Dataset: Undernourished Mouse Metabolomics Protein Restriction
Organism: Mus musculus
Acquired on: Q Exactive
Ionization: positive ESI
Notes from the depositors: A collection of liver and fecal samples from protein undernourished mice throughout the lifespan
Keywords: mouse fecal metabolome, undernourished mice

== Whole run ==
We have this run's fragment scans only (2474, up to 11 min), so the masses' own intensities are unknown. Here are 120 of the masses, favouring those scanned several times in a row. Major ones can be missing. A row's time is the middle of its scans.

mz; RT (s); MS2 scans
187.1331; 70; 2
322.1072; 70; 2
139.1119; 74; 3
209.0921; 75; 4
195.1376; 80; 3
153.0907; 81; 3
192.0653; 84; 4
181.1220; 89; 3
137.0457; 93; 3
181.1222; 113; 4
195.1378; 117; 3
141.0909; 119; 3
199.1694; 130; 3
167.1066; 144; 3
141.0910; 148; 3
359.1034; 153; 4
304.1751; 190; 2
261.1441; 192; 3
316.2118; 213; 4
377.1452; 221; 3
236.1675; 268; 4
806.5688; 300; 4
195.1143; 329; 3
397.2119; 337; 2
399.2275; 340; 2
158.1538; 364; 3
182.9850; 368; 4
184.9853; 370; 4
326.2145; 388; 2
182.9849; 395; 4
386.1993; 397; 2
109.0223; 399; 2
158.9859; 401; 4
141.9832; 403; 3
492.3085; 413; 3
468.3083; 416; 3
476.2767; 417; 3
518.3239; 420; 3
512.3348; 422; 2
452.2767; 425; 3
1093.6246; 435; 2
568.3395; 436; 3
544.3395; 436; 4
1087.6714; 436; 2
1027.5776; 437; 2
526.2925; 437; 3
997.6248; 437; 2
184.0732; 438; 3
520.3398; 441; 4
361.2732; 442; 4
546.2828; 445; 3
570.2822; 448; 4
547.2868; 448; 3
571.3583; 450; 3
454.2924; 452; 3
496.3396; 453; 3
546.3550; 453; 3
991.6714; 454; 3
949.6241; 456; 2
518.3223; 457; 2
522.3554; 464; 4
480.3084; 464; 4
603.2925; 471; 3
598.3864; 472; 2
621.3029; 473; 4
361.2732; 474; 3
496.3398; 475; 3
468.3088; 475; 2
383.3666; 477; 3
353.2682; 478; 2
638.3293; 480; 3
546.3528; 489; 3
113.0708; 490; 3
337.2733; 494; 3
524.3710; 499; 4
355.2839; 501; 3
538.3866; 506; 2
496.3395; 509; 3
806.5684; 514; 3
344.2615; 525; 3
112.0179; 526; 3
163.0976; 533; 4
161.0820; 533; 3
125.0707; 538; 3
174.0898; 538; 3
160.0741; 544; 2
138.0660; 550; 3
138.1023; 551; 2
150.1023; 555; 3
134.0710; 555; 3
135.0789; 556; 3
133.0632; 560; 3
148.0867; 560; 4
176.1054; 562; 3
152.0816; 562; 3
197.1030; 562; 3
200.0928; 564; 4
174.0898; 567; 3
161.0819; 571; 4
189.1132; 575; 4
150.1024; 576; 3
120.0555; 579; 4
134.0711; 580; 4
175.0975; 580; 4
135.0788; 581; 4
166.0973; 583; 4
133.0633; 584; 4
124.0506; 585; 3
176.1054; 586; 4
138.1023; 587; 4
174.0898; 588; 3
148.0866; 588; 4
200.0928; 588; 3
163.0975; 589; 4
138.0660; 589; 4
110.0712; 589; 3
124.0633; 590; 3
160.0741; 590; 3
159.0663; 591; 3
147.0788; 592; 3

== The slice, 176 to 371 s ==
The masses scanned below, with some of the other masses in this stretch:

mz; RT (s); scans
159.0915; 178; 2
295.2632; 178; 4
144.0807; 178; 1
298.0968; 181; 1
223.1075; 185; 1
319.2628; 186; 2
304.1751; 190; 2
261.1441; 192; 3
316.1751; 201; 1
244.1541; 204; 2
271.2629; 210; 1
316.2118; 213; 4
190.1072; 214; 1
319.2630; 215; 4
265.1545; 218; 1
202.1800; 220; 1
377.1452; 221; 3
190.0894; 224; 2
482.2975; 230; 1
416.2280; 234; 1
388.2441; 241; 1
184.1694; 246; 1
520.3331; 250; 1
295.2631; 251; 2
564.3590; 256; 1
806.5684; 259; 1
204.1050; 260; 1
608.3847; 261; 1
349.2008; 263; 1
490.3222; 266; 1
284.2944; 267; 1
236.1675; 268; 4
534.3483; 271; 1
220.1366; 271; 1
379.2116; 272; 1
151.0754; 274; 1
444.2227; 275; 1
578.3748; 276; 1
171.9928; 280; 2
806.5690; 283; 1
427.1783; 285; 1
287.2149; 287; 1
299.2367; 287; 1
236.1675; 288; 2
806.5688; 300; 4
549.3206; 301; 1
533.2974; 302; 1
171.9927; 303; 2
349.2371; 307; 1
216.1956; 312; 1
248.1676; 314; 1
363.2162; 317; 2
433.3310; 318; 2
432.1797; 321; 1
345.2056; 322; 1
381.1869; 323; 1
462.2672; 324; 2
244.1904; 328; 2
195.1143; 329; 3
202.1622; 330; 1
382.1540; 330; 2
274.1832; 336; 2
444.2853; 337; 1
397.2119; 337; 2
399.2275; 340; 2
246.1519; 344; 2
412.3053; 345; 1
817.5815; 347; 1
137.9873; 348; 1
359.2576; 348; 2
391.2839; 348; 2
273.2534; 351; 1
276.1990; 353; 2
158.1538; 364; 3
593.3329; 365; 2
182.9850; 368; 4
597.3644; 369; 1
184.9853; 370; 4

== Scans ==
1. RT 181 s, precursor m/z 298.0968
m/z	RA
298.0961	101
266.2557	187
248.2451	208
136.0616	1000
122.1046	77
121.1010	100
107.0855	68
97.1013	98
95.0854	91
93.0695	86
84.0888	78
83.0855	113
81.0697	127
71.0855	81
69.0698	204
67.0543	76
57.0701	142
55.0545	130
Tentatively 5'-methylthioadenosine, CSCC1OC(n2cnc3c(N)ncnc32)C(O)C1O (C11H15N5O3S, [M+H]+). Class: 5'-deoxyribonucleosides.
Peak assignments: 55.0545 C4H7+; 57.0701 C4H9+; 67.0543 C5H7+; 69.0698 C5H9+; 71.0855 C5H11+; 81.0697 C6H9+; 83.0855 C6H11+; 93.0695 C7H9+; 95.0854 C7H11+; 97.1013 C7H13+; 107.0855 C8H11+; 136.0616 C5H6N5+; 298.0961 C11H16N5O3S+ (precursor)
Candidates for C11H15N5O3S [M+H]+, with the chance of each: 5'-methylthioadenosine, CSCC1OC(n2cnc3c(N)ncnc32)C(O)C1O: 58%; CSC1C(O)C(CO)OC1n1cnc2c(N)ncnc21: 4%; CC1(n2cnc3c(N)ncnc32)OC(CO)C(O)C1S: 4%; none of these: 34%

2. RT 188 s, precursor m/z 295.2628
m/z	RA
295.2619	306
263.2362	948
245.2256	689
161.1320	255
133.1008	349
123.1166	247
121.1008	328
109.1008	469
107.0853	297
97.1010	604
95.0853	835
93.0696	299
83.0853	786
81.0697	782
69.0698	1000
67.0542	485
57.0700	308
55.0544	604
Tentatively the lipid FA 18:1;O methyl ester (C19H36O3, [M+H-H2O]+).
Peak assignments: 55.0544 C4H7+; 57.0700 C4H9+; 67.0542 C5H7+; 69.0698 C5H9+; 81.0697 C6H9+; 83.0853 C6H11+; 93.0696 C7H9+; 95.0853 C7H11+; 97.1010 C7H13+; 107.0853 C8H11+; 109.1008 C8H13+; 121.1008 C9H13+; 123.1166 C9H15+; 133.1008 C10H13+; 161.1320 C12H17+; 245.2256 C18H29+; 263.2362 C18H31O+ loss of CH4O; 295.2619 C19H35O2+ (precursor)

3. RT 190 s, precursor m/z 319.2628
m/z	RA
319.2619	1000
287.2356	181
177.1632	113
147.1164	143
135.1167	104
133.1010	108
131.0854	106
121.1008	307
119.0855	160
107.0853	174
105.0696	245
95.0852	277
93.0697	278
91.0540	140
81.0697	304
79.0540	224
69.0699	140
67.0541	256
Losses from the precursor: CH4O to 287.2356. Fragments with one fitting formula: 147.1164 C11H15+, 135.1167 C10H15+, 133.1010 C10H13+, 131.0854 C10H11+, 121.1008 C9H13+, 119.0855 C9H11+, 107.0853 C8H11+, 105.0696 C8H9+, 95.0852 C7H11+, 93.0697 C7H9+, 91.0540 C7H7+, 81.0697 C6H9+, 79.0540 C6H7+, 69.0699 C5H9+, 67.0541 C5H7+. Commonly read as 91.0540 (benzyl or tropylium), though other structures fit.

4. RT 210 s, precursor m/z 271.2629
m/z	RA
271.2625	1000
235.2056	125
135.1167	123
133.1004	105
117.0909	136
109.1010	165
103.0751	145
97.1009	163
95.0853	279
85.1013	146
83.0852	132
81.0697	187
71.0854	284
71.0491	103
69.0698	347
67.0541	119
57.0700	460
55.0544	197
Fragments with one fitting formula: 117.0909 C6H13O2+, 103.0751 C5H11O2+, 97.1009 C7H13+, 85.1013 C6H13+, 83.0852 C6H11+, 71.0854 C5H11+, 71.0491 C4H7O+, 69.0698 C5H9+, 67.0541 C5H7+, 57.0700 C4H9+, 55.0544 C4H7+.

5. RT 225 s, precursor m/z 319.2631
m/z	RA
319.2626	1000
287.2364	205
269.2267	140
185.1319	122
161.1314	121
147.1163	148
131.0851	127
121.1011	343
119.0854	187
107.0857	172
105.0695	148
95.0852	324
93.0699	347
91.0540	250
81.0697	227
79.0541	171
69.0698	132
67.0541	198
Tentatively the lipid FA 20:3;O methyl ester (C21H36O3, [M+H-H2O]+).
Peak assignments: 67.0541 C5H7+; 69.0698 C5H9+; 79.0541 C6H7+; 81.0697 C6H9+; 91.0540 C7H7+; 93.0699 C7H9+; 95.0852 C7H11+; 105.0695 C8H9+; 107.0857 C8H11+; 119.0854 C9H11+; 121.1011 C9H13+; 131.0851 C10H11+; 147.1163 C11H15+; 161.1314 C12H17+; 287.2364 C20H31O+ loss of CH4O; 319.2626 C21H35O2+ (precursor)

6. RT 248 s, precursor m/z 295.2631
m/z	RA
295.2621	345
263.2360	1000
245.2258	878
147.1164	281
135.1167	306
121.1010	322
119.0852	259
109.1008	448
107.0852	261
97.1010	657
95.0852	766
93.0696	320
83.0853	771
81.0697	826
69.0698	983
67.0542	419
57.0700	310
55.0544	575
Tentatively the lipid FA 18:1;O methyl ester (C19H36O3, [M+H-H2O]+).
Peak assignments: 55.0544 C4H7+; 57.0700 C4H9+; 67.0542 C5H7+; 69.0698 C5H9+; 81.0697 C6H9+; 83.0853 C6H11+; 93.0696 C7H9+; 95.0852 C7H11+; 97.1010 C7H13+; 107.0852 C8H11+; 109.1008 C8H13+; 119.0852 C9H11+; 121.1010 C9H13+; 135.1167 C10H15+; 147.1164 C11H15+; 245.2258 C18H29+; 263.2360 C18H31O+ loss of CH4O; 295.2621 C19H35O2+ (precursor)

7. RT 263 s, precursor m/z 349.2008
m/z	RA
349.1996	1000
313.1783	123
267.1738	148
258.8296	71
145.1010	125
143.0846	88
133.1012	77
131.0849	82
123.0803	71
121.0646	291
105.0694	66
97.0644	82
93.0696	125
Ion C20H29O5+, likely [M+H]+ of C20H28O5; structure open.
Peak assignments: 93.0696 C7H9+; 97.0644 C6H9O+; 105.0694 C8H9+; 121.0646 C8H9O+; 123.0803 C8H11O+; 131.0849 C10H11+; 133.1012 C10H13+; 143.0846 C11H11+; 145.1010 C11H13+; 267.1738 C19H23O+; 313.1783 C20H25O3+ loss of 2 H2O; 349.1996 C20H29O5+ (precursor)
Candidates for C20H28O5 [M+H]+, with the chance of each: CC12CCC(=O)C=C1CCC1C2C(O)CC2(C)C1CCC2(O)C(=O)O: 45%; CC12CCC(=O)C=C1CCC1C3CCC(O)(C(=O)CO)C3CC(O)C12: 7%; CC(=O)C1C(O)C(O)C2C1CC(O)C1C2CCC2=CC(=O)CCC21C: 7%; CC12CCC(=O)C=C1CCC1C2OCC2(C)C1CCC2(O)C(=O)CO: 5%; CC12CCC(=O)C=C1CCC1C2C(O)CC2(O)C(C(=O)CO)CCC12: 3%; none of these: 33%

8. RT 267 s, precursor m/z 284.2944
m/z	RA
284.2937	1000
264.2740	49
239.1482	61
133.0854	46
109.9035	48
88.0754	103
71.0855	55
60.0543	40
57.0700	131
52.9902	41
Ion C18H38NO+, likely [M+H]+ of C18H37NO; structure open.
Peak assignments: 57.0700 C4H9+; 71.0855 C5H11+; 88.0754 C4H10NO+; 284.2937 C18H38NO+ (precursor)
Candidates for C18H37NO [M+H]+, with the chance of each: 4-tetradecylmorpholine, CCCCCCCCCCCCCCN1CCOCC1: 42%; none of these: 58%

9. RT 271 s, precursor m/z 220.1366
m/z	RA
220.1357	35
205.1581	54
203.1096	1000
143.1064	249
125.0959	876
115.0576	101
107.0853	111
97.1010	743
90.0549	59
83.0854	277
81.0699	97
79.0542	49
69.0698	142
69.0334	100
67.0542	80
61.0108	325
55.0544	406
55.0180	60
Composition C10H22NO2S+; not identified further. Class: Lactones.
Peak assignments: 55.0180 C3H3O+; 55.0544 C4H7+; 61.0108 C2H5S+; 67.0542 C5H7+; 69.0334 C4H5O+; 69.0698 C5H9+; 79.0542 C6H7+; 81.0699 C6H9+; 83.0854 C6H11+; 90.0549 C3H8NO2+; 97.1010 C7H13+; 107.0853 C8H11+; 115.0576 C6H11S+; 125.0959 C8H13O+; 143.1064 C8H15O2+ loss of C2H7NS; 203.1096 C10H19O2S+ loss of NH3; 220.1357 C10H22NO2S+ (precursor)

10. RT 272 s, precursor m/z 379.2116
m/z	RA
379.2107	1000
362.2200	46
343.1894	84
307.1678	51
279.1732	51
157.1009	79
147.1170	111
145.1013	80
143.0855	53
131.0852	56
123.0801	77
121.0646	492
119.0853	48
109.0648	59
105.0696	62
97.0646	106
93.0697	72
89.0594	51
Ion C21H31O6+, likely [M+H]+ of C21H30O6; structure open. Class: Steroids and steroid derivatives.
Peak assignments: 93.0697 C7H9+; 97.0646 C6H9O+; 105.0696 C8H9+; 109.0648 C7H9O+; 119.0853 C9H11+; 121.0646 C8H9O+; 123.0801 C8H11O+; 131.0852 C10H11+; 143.0855 C11H11+; 145.1013 C11H13+; 147.1170 C11H15+; 157.1009 C12H13+; 279.1732 C20H23O+; 307.1678 C21H23O2+; 343.1894 C21H27O4+ loss of 2 H2O; 379.2107 C21H31O6+ (precursor)
Candidates for C21H30O6 [M+H]+, with the chance of each: CC12CCC(=O)C=C1CCC1C2C(O)CC2(C)C1CCC2(O)C(=O)C(O)O: 14%; 18-hydroxycortisol, CC12CCC(=O)C=C1CCC1C2C(O)CC2(CO)C1CCC2(O)C(=O)CO: 8%; CC12CCC(=O)C=C1CC(O)C1C2C(O)CC2(C)C1CCC2(O)C(=O)CO: 5%; CC12CCC(=O)C=C1CCC1C2C(O)CC23COC(O)(CO)C2(O)CCC13: 5%; CC12CCC(=O)C=C1CCC1C2C(O)CC2(C)C(O)(C(=O)CO)CCC12O: 4%; none of these: 64%

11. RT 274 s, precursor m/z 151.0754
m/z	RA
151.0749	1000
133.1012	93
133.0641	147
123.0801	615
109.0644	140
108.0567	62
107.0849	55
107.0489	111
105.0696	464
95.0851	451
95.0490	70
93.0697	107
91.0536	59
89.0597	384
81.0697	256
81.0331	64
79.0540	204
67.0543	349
Composition C9H11O2+; not identified further.
Peak assignments: 67.0543 C5H7+ loss of C4H4O2; 79.0540 C6H7+ loss of C3H4O2; 81.0331 C5H5O+ loss of C4H6O; 81.0697 C6H9+ loss of C3H2O2; 91.0536 C7H7+ loss of C2H4O2; 93.0697 C7H9+ loss of C2H2O2; 95.0490 C6H7O+ loss of C3H4O; 95.0851 C7H11+ loss of C2O2; 105.0696 C8H9+ loss of CH2O2; 107.0489 C7H7O+ loss of C2H4O; 107.0849 C8H11+ loss of CO2; 108.0567 C7H8O+•; 109.0644 C7H9O+ loss of C2H2O; 123.0801 C8H11O+ loss of CO; 133.0641 C9H9O+ loss of H2O; 151.0749 C9H11O2+ (precursor)

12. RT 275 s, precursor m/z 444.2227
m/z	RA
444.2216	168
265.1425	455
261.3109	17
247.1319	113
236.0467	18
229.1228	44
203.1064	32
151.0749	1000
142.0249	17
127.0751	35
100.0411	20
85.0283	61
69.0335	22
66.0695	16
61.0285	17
Ion C21H34NO9+, likely [M+NH4]+ of C21H30O9; structure open.
Peak assignments: 85.0283 C4H5O2+; 151.0749 C9H11O2+; 247.1319 C15H19O3+; 265.1425 C15H21O4+; 444.2216 C21H34NO9+ (precursor)
Candidates for C21H30O9 [M+NH4]+, with the chance of each: gamma-CEHC Glc, Cc1c(OC2OC(CO)C(O)C(O)C2O)cc2c(c1C)OC(C)(CCC(=O)O)CC2: 37%; none of these: 63%

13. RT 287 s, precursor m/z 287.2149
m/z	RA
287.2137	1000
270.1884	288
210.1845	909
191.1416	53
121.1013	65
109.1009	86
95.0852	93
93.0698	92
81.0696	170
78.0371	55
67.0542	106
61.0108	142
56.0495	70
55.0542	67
Composition C15H31N2OS+; not identified further.
Peak assignments: 55.0542 C4H7+; 56.0495 C3H6N+; 61.0108 C2H5S+; 67.0542 C5H7+; 78.0371 C2H8NS+; 81.0696 C6H9+; 93.0698 C7H9+; 95.0852 C7H11+; 109.1009 C8H13+; 121.1013 C9H13+; 210.1845 C13H24NO+ loss of C2H7NS; 270.1884 C15H28NOS+ loss of NH3; 287.2137 C15H31N2OS+ (precursor)

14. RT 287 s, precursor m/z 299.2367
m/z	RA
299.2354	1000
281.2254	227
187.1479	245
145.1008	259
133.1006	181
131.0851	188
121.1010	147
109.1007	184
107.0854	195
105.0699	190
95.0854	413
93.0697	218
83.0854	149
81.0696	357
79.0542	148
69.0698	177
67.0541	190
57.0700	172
Composition C21H31O+; not identified further.
Peak assignments: 57.0700 C4H9+; 67.0541 C5H7+; 69.0698 C5H9+; 79.0542 C6H7+; 81.0696 C6H9+; 83.0854 C6H11+; 93.0697 C7H9+; 95.0854 C7H11+; 105.0699 C8H9+; 107.0854 C8H11+; 109.1007 C8H13+; 121.1010 C9H13+; 131.0851 C10H11+; 133.1006 C10H13+; 145.1008 C11H13+; 187.1479 C14H19+; 281.2254 C21H29+ loss of H2O; 299.2354 C21H31O+ (precursor)
Candidates, with the chance of each: CC(=O)C1CCC2C3C=CC4=CCCCC4(C)C3CCC12C as [M+H]+: 10%; 5beta-pregnan-3,20-dione, CC(=O)C1CCC2C3CCC4CC(=O)CCC4(C)C3CCC12C as [M+H-H2O]+: 5%; C=C1CCCCC1=CC=C1CCCC2(C)C(C(C)=O)CCC12 as [M+H]+: 4%; none of these: 81%

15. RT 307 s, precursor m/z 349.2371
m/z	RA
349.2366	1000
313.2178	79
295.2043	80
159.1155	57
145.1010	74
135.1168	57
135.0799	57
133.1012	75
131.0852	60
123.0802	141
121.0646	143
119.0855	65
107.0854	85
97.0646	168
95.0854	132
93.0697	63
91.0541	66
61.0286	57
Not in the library, but it fragments like Oxandrolone (CC12COC(=O)CC1CCC1C2CCC2(C)C1CCC2(C)O) offset by +42.0106 = +C2H2O. Ion C21H33O4+, neutral C21H32O4. The formula is firmer than the structure.
Peak assignments: 91.0541 C7H7+; 93.0697 C7H9+; 95.0854 C7H11+; 97.0646 C6H9O+; 107.0854 C8H11+; 119.0855 C9H11+; 121.0646 C8H9O+; 123.0802 C8H11O+; 131.0852 C10H11+; 133.1012 C10H13+; 135.0799 C9H11O+; 135.1168 C10H15+; 145.1010 C11H13+; 159.1155 C12H15+; 295.2043 C21H27O+ loss of 3 H2O; 349.2366 C21H33O4+ (precursor)

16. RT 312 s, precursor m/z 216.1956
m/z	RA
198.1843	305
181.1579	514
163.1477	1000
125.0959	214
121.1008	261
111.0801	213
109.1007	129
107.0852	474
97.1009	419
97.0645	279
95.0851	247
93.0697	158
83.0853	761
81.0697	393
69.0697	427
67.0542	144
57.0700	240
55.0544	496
Composition C12H26NO2+; not identified further. Class: Fatty Acyls.
Peak assignments: 55.0544 C4H7+; 57.0700 C4H9+; 67.0542 C5H7+; 69.0697 C5H9+; 81.0697 C6H9+; 83.0853 C6H11+; 93.0697 C7H9+; 95.0851 C7H11+; 97.0645 C6H9O+; 97.1009 C7H13+; 107.0852 C8H11+; 109.1007 C8H13+; 111.0801 C7H11O+; 121.1008 C9H13+; 163.1477 C12H19+ loss of 2 H2O + NH3; 181.1579 C12H21O+ loss of H2O + NH3; 198.1843 C12H24NO+ loss of H2O

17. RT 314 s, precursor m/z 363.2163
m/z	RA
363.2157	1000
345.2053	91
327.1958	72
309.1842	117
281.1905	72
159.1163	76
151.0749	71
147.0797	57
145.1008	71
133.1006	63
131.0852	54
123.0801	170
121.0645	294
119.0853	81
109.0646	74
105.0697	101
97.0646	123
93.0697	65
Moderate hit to Hydrocortisone, CC12CCC(=O)C=C1CCC1C2C(O)CC2(C)C1CCC2(O)C(=O)CO; C21H30O5 as [M+H]+. The formula is firmer than the structure.
Peak assignments: 93.0697 C7H9+; 97.0646 C6H9O+; 105.0697 C8H9+; 109.0646 C7H9O+; 119.0853 C9H11+; 121.0645 C8H9O+; 123.0801 C8H11O+; 131.0852 C10H11+; 145.1008 C11H13+; 147.0797 C10H11O+; 159.1163 C12H15+; 309.1842 C21H25O2+ loss of 3 H2O; 363.2157 C21H31O5+ (precursor)

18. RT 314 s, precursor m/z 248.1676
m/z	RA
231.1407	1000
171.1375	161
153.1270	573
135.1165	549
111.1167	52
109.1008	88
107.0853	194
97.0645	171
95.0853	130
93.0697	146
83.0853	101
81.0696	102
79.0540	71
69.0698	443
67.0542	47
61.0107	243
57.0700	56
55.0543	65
Composition C12H26NO2S+; not identified further.
Peak assignments: 55.0543 C4H7+; 57.0700 C4H9+; 61.0107 C2H5S+; 67.0542 C5H7+; 69.0698 C5H9+; 79.0540 C6H7+; 81.0696 C6H9+; 83.0853 C6H11+; 93.0697 C7H9+; 95.0853 C7H11+; 97.0645 C6H9O+; 107.0853 C8H11+; 109.1008 C8H13+; 111.1167 C8H15+; 135.1165 C10H15+; 153.1270 C10H17O+; 171.1375 C10H19O2+ loss of C2H7NS; 231.1407 C12H23O2S+ loss of NH3

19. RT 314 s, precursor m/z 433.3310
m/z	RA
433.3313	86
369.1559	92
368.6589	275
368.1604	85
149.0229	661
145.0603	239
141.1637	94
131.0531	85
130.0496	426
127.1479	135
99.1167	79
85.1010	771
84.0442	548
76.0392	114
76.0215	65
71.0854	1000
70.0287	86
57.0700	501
Ion C27H45O4+, likely [M+H]+ of C27H44O4; structure open.
Peak assignments: 57.0700 C4H9+; 71.0854 C5H11+; 85.1010 C6H13+; 99.1167 C7H15+; 127.1479 C9H19+; 141.1637 C10H21+; 149.0229 C8H5O3+; 433.3313 C27H45O4+ (precursor)

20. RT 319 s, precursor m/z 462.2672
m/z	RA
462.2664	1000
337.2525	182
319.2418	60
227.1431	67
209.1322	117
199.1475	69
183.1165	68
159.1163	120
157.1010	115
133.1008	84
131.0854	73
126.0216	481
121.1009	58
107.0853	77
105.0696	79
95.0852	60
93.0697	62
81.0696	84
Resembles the [M+H-2H2O]+ spectrum of Taurocholic acid (CC(CCC(=O)NCCS(=O)(=O)O)C1CCC2C3C(O)CC4CC(O)CCC4(C)C3CC(O)C12C, m/z 480.2778); the precursor differs by -H2O. Ion formula C26H40NO4S+. The link is tentative.
Peak assignments: 81.0696 C6H9+; 93.0697 C7H9+; 95.0852 C7H11+; 105.0696 C8H9+; 107.0853 C8H11+; 121.1009 C9H13+; 126.0216 C2H8NO3S+; 131.0854 C10H11+; 133.1008 C10H13+; 157.1010 C12H13+; 159.1163 C12H15+; 183.1165 C14H15+; 199.1475 C15H19+; 209.1322 C16H17+; 319.2418 C24H31+; 337.2525 C24H33O+; 462.2664 C26H40NO4S+ (precursor)

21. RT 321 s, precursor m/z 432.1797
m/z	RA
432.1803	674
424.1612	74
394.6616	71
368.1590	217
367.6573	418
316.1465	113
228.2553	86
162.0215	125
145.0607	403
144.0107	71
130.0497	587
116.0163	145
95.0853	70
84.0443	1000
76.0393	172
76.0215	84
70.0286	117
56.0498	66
Fragments with one fitting formula: 145.0607 C5H9N2O3+, 130.0497 C5H8NO3+, 95.0853 C7H11+, 84.0443 C4H6NO+, 76.0393 C2H6NO2+, 70.0286 C3H4NO+, 56.0498 C3H6N+. Commonly read as 84.0443 (glutamate or glutamine fragment), though other structures fit.

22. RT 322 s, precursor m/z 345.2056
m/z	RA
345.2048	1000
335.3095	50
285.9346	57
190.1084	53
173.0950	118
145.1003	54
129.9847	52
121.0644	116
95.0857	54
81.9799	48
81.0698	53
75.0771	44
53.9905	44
Composition C21H29O4+; not identified further. Class: Steroids and steroid derivatives.
Peak assignments: 81.0698 C6H9+; 95.0857 C7H11+; 121.0644 C8H9O+; 145.1003 C11H13+; 173.0950 C12H13O+; 345.2048 C21H29O4+ (precursor)
Candidates, with the chance of each: Formebolone, CC12C=C(C=O)C(=O)C=C1CCC1C2C(O)CC2(C)C1CCC2(C)O as [M+H]+: 22%; Hydrocortisone, CC12CCC(=O)C=C1CCC1C2C(O)CC2(C)C1CCC2(O)C(=O)CO as [M+H-H2O]+: 20%; CC12C=CC(=O)C=C1CCC1C2CCC2(C)C(C(=O)C(O)O)CCC12 as [M+H]+: 7%; CC12C=CC(=O)C=C1CCC1C2CCC2(C)C1CCC2(O)C(=O)CO as [M+H]+: 3%; 20beta-Dihydroprednisolone, CC12C=CC(=O)C=C1CCC1C2C(O)CC2(C)C1CCC2(O)C(O)CO as [M+H-H2O]+: 3%; none of these: 45%

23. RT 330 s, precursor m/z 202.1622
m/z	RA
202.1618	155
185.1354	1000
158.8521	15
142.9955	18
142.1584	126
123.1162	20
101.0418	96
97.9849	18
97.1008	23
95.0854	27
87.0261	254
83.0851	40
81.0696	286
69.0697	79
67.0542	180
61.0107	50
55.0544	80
Ion C11H24NS+, likely [M+H]+ of C11H23NS; structure open.
Peak assignments: 55.0544 C4H7+; 61.0107 C2H5S+; 67.0542 C5H7+; 69.0697 C5H9+; 81.0696 C6H9+; 87.0261 C4H7S+; 101.0418 C5H9S+; 142.1584 C9H20N+ loss of C2H4S; 185.1354 C11H21S+ loss of NH3; 202.1618 C11H24NS+ (precursor)
Candidates for C11H23NS [M+H]+, with the chance of each: 2-octyl-1,3-thiazolidine, CCCCCCCCC1NCCS1: 25%; none of these: 75%

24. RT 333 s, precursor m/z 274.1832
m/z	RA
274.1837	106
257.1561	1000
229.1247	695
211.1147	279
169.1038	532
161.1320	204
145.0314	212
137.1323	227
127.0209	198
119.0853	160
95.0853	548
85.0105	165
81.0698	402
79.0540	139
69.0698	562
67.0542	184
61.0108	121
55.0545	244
Composition C14H28NO2S+; not identified further.
Peak assignments: 55.0545 C4H7+; 61.0108 C2H5S+; 67.0542 C5H7+; 69.0698 C5H9+; 79.0540 C6H7+; 81.0698 C6H9+; 85.0105 C4H5S+; 95.0853 C7H11+; 119.0853 C9H11+; 127.0209 C6H7OS+; 137.1323 C10H17+; 145.0314 C6H9O2S+; 161.1320 C12H17+; 169.1038 C10H17S+; 211.1147 C12H19OS+; 229.1247 C12H21O2S+ loss of C2H7N; 257.1561 C14H25O2S+ loss of NH3; 274.1837 C14H28NO2S+ (precursor)

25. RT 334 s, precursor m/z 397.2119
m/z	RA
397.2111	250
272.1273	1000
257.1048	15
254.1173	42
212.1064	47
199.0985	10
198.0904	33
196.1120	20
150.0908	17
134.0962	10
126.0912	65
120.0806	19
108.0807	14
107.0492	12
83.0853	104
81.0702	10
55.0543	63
Composition C23H29N2O4+; not identified further.
Peak assignments: 55.0543 C4H7+; 83.0853 C6H11+; 126.0912 C7H12NO+; 212.1064 C14H14NO+; 254.1173 C16H16NO2+; 272.1273 C16H18NO3+; 397.2111 C23H29N2O4+ (precursor)

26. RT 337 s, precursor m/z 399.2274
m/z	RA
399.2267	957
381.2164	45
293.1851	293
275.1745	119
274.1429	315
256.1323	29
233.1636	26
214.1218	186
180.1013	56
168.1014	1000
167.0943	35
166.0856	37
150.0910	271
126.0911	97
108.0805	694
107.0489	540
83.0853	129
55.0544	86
Ion formula probably C23H31N2O4+.
Peak assignments: 55.0544 C4H7+; 83.0853 C6H11+; 107.0489 C7H7O+; 108.0805 C7H10N+; 126.0911 C7H12NO+; 150.0910 C9H12NO+; 168.1014 C9H14NO2+; 180.1013 C10H14NO2+; 214.1218 C14H16NO+; 274.1429 C16H20NO3+; 275.1745 C16H23N2O2+; 293.1851 C16H25N2O3+; 381.2164 C23H29N2O3+ loss of H2O; 399.2267 C23H31N2O4+ (precursor)

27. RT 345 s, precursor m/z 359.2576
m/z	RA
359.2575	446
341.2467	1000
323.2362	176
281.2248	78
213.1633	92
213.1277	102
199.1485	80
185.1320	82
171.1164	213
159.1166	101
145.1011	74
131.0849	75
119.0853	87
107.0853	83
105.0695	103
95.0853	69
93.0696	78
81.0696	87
Composition C23H35O3+; not identified further.
Peak assignments: 81.0696 C6H9+; 93.0696 C7H9+; 95.0853 C7H11+; 105.0695 C8H9+; 107.0853 C8H11+; 119.0853 C9H11+; 131.0849 C10H11+; 145.1011 C11H13+; 159.1166 C12H15+; 171.1164 C13H15+; 185.1320 C14H17+; 199.1485 C15H19+; 213.1277 C15H17O+; 213.1633 C16H21+; 281.2248 C21H29+ loss of C2H6O3; 323.2362 C23H31O+ loss of 2 H2O; 341.2467 C23H33O2+ loss of H2O; 359.2575 C23H35O3+ (precursor)

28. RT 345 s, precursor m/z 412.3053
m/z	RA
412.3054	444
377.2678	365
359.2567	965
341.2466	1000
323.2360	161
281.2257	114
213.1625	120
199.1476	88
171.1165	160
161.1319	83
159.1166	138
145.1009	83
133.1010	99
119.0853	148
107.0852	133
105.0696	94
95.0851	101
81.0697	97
Tentatively Norcholic acid, CC(CC(=O)O)C1CCC2C3C(O)CC4CC(O)CCC4(C)C3CC(O)C12C (C23H38O5, [M+NH4]+). Class: Steroids and steroid derivatives.
Peak assignments: 81.0697 C6H9+; 95.0851 C7H11+; 105.0696 C8H9+; 107.0852 C8H11+; 119.0853 C9H11+; 133.1010 C10H13+; 145.1009 C11H13+; 159.1166 C12H15+; 161.1319 C12H17+; 171.1165 C13H15+; 199.1476 C15H19+; 213.1625 C16H21+; 281.2257 C21H29+; 323.2360 C23H31O+; 341.2466 C23H33O2+; 359.2567 C23H35O3+ loss of 2 H2O + NH3; 377.2678 C23H37O4+ loss of H2O + NH3; 412.3054 C23H42NO5+ (precursor)
Candidates for C23H38O5 [M+NH4]+, with the chance of each: Norcholic acid, CC(CC(=O)O)C1CCC2C3C(O)CC4CC(O)CCC4(C)C3CC(O)C12C: 52%; CC(CCC(=O)O)C1CCC2C1C(O)CC1C2C(O)CC2CC(O)CCC21C: 8%; CC(CCC(=O)O)C1CCC2C3C(O)CC4CC(O)CCC4C3CC(O)C12C: 5%; Noravicholic acid, CC(CC(=O)O)C1C(O)CC2C3C(O)CC4CC(O)CCC4(C)C3CCC21C: 4%; CC(CCC(=O)O)C1C(O)CC2C1CCC1C2C(O)CC2CC(O)CCC21C: 4%; none of these: 27%

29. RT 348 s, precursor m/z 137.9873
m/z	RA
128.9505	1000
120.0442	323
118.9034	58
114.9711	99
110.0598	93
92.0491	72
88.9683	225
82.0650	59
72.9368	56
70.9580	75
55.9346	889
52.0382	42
Likely inorganic or metal-containing ion.

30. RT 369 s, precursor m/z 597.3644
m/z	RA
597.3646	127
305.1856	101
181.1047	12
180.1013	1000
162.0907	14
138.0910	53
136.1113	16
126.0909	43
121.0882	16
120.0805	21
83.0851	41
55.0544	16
Likely Stercobilinogen, CCC1C(=O)NC(Cc2[nH]c(Cc3[nH]c(CC4NC(=O)C(C)C4CC)c(C)c3CCC(=O)O)c(CCC(=O)O)c2C)C1C (C33H48N4O6, [M+H]+).
Peak assignments: 83.0851 C6H11+; 126.0909 C7H12NO+; 138.0910 C8H12NO+; 180.1013 C10H14NO2+; 305.1856 C17H25N2O3+; 597.3646 C33H49N4O6+ (precursor)
Candidates for C33H48N4O6 [M+H]+, with the chance of each: Stercobilinogen, CCC1C(=O)NC(Cc2[nH]c(Cc3[nH]c(CC4NC(=O)C(C)C4CC)c(C)c3CCC(=O)O)c(CCC(=O)O)c2C)C1C: 76%; none of these: 24%

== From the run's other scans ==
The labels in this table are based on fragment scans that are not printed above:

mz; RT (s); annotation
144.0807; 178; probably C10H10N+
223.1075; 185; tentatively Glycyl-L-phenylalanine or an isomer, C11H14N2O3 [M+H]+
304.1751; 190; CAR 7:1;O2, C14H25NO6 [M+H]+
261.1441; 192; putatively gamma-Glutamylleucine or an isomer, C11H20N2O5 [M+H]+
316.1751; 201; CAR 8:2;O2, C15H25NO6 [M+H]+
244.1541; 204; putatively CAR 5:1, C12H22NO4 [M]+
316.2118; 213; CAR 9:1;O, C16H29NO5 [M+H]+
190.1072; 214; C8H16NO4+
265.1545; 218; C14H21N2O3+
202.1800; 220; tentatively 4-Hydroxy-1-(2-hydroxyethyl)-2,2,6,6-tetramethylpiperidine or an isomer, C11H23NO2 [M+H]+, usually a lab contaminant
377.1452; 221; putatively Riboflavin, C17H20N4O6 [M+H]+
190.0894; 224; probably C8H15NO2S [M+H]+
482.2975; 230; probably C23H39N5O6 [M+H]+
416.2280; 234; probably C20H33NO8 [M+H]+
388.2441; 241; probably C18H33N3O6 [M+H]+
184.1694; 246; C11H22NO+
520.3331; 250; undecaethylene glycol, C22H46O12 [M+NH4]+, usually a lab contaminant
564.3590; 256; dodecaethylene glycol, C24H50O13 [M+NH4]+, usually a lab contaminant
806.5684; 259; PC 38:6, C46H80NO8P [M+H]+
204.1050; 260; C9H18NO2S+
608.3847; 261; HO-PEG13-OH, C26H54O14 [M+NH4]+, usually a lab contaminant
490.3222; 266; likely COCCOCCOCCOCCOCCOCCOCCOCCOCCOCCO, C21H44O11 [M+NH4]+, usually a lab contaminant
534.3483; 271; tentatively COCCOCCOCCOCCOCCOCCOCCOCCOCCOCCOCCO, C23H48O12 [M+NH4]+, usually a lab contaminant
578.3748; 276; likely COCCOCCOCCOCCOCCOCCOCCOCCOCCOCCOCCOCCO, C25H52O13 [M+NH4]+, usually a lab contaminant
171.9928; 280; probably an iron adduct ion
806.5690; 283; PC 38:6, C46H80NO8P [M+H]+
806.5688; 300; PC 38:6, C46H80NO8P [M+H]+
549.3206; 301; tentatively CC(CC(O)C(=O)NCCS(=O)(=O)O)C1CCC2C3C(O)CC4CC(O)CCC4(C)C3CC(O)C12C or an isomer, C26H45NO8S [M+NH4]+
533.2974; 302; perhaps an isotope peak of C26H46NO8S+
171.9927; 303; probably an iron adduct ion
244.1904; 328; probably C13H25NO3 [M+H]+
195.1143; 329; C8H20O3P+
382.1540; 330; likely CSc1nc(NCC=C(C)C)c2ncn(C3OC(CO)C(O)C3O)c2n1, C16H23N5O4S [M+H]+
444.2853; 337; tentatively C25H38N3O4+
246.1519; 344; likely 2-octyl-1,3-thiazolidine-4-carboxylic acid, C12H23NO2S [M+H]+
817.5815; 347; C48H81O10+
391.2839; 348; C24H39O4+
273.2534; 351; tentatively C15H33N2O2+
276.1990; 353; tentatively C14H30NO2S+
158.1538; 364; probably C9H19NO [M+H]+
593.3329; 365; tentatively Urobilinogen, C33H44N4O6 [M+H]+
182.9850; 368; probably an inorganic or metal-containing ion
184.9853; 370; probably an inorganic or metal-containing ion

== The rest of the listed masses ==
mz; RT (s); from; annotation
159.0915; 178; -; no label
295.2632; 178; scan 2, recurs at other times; tentatively FA 18:1;O methyl ester, C19H36O3 [M+H-H2O]+ (perhaps background, or a peak's tail)
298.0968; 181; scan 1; tentatively 5'-methylthioadenosine, C11H15N5O3S [M+H]+
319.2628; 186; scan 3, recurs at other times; no label (perhaps background, or a peak's tail)
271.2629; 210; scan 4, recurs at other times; no label (perhaps background, or a peak's tail)
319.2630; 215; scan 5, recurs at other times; tentatively FA 20:3;O methyl ester, C21H36O3 [M+H-H2O]+ (perhaps background, or a peak's tail)
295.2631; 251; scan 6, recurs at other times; tentatively FA 18:1;O methyl ester, C19H36O3 [M+H-H2O]+ (perhaps background, or a peak's tail)
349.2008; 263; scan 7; probably C20H28O5 [M+H]+
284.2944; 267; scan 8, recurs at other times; probably C18H37NO [M+H]+ (perhaps background, or a peak's tail)
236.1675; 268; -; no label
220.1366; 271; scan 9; C10H22NO2S+
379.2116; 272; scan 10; probably C21H30O6 [M+H]+
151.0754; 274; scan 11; C9H11O2+
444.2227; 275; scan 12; probably C21H30O9 [M+NH4]+
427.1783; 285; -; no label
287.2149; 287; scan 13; C15H31N2OS+
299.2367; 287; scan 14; C21H31O+
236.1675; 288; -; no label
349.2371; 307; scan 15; C21H33O4+
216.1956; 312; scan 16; C12H26NO2+
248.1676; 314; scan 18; C12H26NO2S+
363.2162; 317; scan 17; tentatively Hydrocortisone or an isomer, C21H30O5 [M+H]+
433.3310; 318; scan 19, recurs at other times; probably C27H44O4 [M+H]+ (perhaps background, or a peak's tail)
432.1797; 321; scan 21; no label
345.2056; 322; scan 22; C21H29O4+
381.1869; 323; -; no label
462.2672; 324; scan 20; C26H40NO4S+
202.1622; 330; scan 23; probably C11H23NS [M+H]+
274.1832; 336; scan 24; C14H28NO2S+
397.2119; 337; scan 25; C23H29N2O4+
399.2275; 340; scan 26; tentatively C23H31N2O4+
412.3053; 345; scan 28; tentatively Norcholic acid, C23H38O5 [M+NH4]+
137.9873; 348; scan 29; probably an inorganic or metal-containing ion
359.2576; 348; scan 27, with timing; probably [M+H-2H2O]+ of the molecule that gives 412.3053 (tentatively Norcholic acid)
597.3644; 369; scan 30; likely Stercobilinogen, C33H48N4O6 [M+H]+

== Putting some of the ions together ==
- At 345 s, 2 masses probably come from one molecule, tentatively Norcholic acid (C23H38O5): 412.3053 [M+NH4]+ and 359.2576 [M+H-2H2O]+.